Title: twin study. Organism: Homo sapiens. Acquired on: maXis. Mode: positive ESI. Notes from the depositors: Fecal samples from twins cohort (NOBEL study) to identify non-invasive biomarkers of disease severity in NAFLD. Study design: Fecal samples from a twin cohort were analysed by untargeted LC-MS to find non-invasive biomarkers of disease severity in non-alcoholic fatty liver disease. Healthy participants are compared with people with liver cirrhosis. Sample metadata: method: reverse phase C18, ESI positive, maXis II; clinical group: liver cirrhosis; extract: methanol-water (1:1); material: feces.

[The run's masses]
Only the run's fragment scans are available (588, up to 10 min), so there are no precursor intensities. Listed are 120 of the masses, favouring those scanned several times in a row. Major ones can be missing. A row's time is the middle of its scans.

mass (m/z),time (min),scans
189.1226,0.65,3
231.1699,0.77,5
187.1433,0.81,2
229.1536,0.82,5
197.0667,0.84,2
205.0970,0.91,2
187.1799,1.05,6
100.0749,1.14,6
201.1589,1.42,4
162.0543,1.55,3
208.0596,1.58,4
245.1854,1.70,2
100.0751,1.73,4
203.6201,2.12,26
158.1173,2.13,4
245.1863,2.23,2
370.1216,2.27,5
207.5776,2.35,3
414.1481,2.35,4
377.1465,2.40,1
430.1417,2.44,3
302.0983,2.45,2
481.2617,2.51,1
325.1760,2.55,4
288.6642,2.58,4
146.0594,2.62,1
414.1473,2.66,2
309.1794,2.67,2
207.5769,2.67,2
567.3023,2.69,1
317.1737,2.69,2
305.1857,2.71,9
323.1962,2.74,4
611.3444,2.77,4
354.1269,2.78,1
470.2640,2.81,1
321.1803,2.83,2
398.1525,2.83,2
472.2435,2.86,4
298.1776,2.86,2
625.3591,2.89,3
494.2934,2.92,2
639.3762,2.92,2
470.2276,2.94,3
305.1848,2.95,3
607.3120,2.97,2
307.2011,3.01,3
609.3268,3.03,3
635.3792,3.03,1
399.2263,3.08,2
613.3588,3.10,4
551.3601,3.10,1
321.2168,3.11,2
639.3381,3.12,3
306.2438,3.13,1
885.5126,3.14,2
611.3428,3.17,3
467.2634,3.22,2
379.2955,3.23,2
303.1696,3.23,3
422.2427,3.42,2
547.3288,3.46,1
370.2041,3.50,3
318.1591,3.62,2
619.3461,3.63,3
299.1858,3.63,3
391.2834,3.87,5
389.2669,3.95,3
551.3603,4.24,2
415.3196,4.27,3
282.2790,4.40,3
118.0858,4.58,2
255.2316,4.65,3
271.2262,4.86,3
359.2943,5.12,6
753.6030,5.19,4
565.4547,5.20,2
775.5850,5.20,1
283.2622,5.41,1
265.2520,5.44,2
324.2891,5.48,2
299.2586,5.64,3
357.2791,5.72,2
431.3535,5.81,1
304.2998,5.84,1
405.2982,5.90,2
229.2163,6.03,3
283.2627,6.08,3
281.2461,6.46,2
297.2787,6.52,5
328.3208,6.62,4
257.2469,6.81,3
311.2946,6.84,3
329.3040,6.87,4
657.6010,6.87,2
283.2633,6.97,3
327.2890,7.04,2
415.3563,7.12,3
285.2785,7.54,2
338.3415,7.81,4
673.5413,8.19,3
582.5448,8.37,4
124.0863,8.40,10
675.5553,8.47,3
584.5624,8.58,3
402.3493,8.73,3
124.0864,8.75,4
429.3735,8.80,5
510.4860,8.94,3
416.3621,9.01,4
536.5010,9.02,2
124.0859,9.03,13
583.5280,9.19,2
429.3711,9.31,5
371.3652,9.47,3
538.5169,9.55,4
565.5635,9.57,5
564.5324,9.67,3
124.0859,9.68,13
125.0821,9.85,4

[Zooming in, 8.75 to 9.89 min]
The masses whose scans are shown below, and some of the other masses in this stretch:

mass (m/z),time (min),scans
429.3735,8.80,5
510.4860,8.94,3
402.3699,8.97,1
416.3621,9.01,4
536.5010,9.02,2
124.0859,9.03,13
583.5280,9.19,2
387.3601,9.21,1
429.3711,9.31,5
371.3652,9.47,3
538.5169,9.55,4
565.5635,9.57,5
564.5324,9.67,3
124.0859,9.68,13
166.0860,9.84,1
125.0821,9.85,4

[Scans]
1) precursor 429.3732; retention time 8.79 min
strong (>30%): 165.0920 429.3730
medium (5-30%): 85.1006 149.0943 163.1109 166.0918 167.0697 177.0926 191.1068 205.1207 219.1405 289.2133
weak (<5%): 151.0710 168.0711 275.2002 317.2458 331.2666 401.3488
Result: Composition C29H49O2+; not identified further. A better scan would help confirm this.

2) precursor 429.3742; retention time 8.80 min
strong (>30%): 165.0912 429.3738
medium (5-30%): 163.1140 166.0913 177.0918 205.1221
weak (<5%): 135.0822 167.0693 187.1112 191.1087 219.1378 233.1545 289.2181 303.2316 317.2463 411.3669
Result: Composition C29H49O2+; not identified further. A better scan would help confirm this. Confidence 0.96.
Annotated peaks:
- 165.0912 = C10H13O2+
- 187.1112 = C13H15O+
- 205.1221 = C13H17O2+
- 219.1378 = C14H19O2+
- 303.2316 = C20H31O2+
- 317.2463 = C21H33O2+
- 429.3738 = C29H49O2+ (precursor)

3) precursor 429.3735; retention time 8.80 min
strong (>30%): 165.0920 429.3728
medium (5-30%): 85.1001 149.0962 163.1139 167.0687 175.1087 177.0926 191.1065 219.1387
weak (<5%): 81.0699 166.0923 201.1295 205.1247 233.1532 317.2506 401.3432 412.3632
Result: Composition C29H49O2+; not identified further. A better scan would help confirm this.

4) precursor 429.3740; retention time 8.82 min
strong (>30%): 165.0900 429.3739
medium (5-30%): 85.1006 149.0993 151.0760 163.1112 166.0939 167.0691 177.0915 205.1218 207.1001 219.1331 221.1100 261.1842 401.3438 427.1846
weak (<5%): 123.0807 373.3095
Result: Tentative composition C29H49O2+. Confidence 0.55.
Annotated peaks:
- 85.1006 = C6H13+
- 123.0807 = C8H11O+
- 163.1112 = C11H15O+
- 165.0900 = C10H13O2+
- 177.0915 = C11H13O2+
- 205.1218 = C13H17O2+
- 261.1842 = C17H25O2+
- 373.3095 = C25H41O2+ loss of C4H8
- 429.3739 = C29H49O2+ (precursor)

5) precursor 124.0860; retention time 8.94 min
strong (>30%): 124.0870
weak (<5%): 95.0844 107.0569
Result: Composition C6H10N3+; not identified further. A better scan would help confirm this.

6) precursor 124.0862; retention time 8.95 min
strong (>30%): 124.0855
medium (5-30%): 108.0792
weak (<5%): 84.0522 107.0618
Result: Tentative composition C6H10N3+.

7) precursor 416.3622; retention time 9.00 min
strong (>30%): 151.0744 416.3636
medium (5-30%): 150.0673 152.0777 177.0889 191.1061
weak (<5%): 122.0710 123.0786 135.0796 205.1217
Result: Tentative formulas, best first: C26H46N3O+, score 0.46. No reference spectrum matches.

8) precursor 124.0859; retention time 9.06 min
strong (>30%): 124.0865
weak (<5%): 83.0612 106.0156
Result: Composition C6H10N3+; not identified further. A better scan would help confirm this.

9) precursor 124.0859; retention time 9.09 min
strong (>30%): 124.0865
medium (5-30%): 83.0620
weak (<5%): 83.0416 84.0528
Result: Tentative composition C6H10N3+. A better scan would help confirm this.

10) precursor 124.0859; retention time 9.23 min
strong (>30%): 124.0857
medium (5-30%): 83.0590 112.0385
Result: Composition C6H10N3+; not identified further. A better scan would help confirm this. Confidence 0.93.
Annotated peaks:
- 83.0590 = C4H7N2+ loss of C2H3N
- 124.0857 = C6H10N3+ (precursor)

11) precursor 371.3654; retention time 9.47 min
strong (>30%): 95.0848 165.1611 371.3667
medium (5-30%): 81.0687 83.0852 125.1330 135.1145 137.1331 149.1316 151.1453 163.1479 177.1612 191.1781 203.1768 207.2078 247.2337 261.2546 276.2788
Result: Composition C27H47+; not identified further. A better scan would help confirm this.

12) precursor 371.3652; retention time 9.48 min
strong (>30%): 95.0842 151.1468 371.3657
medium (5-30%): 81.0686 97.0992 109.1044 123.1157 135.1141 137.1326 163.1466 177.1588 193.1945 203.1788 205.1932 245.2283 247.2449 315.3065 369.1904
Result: Tentative composition C27H47+.

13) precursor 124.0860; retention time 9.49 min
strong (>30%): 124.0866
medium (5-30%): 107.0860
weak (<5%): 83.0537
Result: Composition C6H10N3+; not identified further. A better scan would help confirm this.

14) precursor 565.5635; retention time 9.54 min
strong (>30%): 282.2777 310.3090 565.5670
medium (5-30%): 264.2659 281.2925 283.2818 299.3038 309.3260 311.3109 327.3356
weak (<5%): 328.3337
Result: Likely N-[2-(hexadecanoylamino)ethyl]octadecanamide, CCCCCCCCCCCCCCCCCC(=O)NCCNC(=O)CCCCCCCCCCCCCCC or a close isomer (C36H72N2O2, [M+H]+). Confidence 0.72.
Annotated peaks:
- 264.2659 = C18H34N+
- 281.2925 = C18H37N2+
- 282.2777 = C18H36NO+
- 299.3038 = C18H39N2O+
- 309.3260 = C20H41N2+
- 310.3090 = C20H40NO+
- 327.3356 = C20H43N2O+
- 565.5670 = C36H73N2O2+ (precursor)

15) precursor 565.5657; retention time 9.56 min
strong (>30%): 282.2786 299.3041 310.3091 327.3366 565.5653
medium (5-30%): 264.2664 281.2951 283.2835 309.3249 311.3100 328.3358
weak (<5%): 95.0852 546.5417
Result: Likely N-[2-(hexadecanoylamino)ethyl]octadecanamide, CCCCCCCCCCCCCCCCCC(=O)NCCNC(=O)CCCCCCCCCCCCCCC or a close isomer (C36H72N2O2, [M+H]+). Confidence 0.71.
Annotated peaks:
- 95.0852 = C7H11+
- 264.2664 = C18H34N+
- 281.2951 = C18H37N2+
- 282.2786 = C18H36NO+
- 299.3041 = C18H39N2O+
- 309.3249 = C20H41N2+
- 310.3091 = C20H40NO+
- 327.3366 = C20H43N2O+
- 565.5653 = C36H73N2O2+ (precursor)

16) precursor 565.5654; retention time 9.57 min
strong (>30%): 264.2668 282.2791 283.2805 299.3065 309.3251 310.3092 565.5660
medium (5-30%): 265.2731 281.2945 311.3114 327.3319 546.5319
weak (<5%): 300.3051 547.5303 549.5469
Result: Likely N-[2-(hexadecanoylamino)ethyl]octadecanamide, CCCCCCCCCCCCCCCCCC(=O)NCCNC(=O)CCCCCCCCCCCCCCC or a close isomer (C36H72N2O2, [M+H]+). Confidence 0.71.
Annotated peaks:
- 264.2668 = C18H34N+
- 281.2945 = C18H37N2+
- 282.2791 = C18H36NO+
- 299.3065 = C18H39N2O+
- 309.3251 = C20H41N2+
- 310.3092 = C20H40NO+
- 565.5660 = C36H73N2O2+ (precursor)

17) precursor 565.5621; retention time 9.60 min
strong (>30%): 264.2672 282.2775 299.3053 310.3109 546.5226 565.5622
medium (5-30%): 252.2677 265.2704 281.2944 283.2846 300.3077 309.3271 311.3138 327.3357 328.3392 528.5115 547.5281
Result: Tentatively N-[2-(hexadecanoylamino)ethyl]octadecanamide, CCCCCCCCCCCCCCCCCC(=O)NCCNC(=O)CCCCCCCCCCCCCCC or a related isomer (C36H72N2O2, [M+H]+). Confidence 0.63.
Annotated peaks:
- 252.2677 = C17H34N+
- 264.2672 = C18H34N+
- 281.2944 = C18H37N2+
- 282.2775 = C18H36NO+
- 299.3053 = C18H39N2O+
- 309.3271 = C20H41N2+
- 310.3109 = C20H40NO+
- 327.3357 = C20H43N2O+
- 565.5622 = C36H73N2O2+ (precursor)

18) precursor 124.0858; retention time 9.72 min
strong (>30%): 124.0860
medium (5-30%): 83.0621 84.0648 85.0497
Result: Composition C6H10N3+; not identified further. A better scan would help confirm this.

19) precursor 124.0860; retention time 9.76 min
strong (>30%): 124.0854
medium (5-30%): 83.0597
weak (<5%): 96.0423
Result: Composition C6H10N3+; not identified further. A better scan would help confirm this. Confidence 0.90.
Annotated peaks:
- 83.0597 = C4H7N2+ loss of C2H3N
- 124.0854 = C6H10N3+ (precursor)

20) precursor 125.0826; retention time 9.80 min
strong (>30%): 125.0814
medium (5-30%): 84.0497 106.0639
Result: Tentative composition C5H9N4+. A better scan would help confirm this.

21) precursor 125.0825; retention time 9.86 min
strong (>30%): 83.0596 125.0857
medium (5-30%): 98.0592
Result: Tentative composition C5H9N4+. A better scan would help confirm this. Confidence 0.71.
Annotated peaks:
- 83.0596 = C4H7N2+ loss of CH2N2

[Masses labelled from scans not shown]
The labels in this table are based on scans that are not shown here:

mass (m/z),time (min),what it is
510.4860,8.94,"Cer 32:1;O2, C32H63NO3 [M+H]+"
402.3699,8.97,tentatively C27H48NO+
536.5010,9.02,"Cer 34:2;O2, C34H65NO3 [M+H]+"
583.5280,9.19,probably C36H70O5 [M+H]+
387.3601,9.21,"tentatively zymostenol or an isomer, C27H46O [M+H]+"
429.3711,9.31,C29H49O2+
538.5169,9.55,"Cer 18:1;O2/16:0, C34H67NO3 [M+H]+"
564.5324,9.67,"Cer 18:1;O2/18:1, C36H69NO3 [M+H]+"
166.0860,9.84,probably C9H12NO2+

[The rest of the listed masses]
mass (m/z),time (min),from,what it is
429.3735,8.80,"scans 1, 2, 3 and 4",probably C29H49O2+
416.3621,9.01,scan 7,unlabelled
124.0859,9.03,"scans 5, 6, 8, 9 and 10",probably C6H10N3+
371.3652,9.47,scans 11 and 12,probably C27H47+
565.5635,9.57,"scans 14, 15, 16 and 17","likely N-[2-(hexadecanoylamino)ethyl]octadecanamide or an isomer, C36H72N2O2 [M+H]+, usually a lab contaminant"
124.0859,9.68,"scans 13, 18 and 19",probably C6H10N3+
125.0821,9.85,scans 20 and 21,tentatively C5H9N4+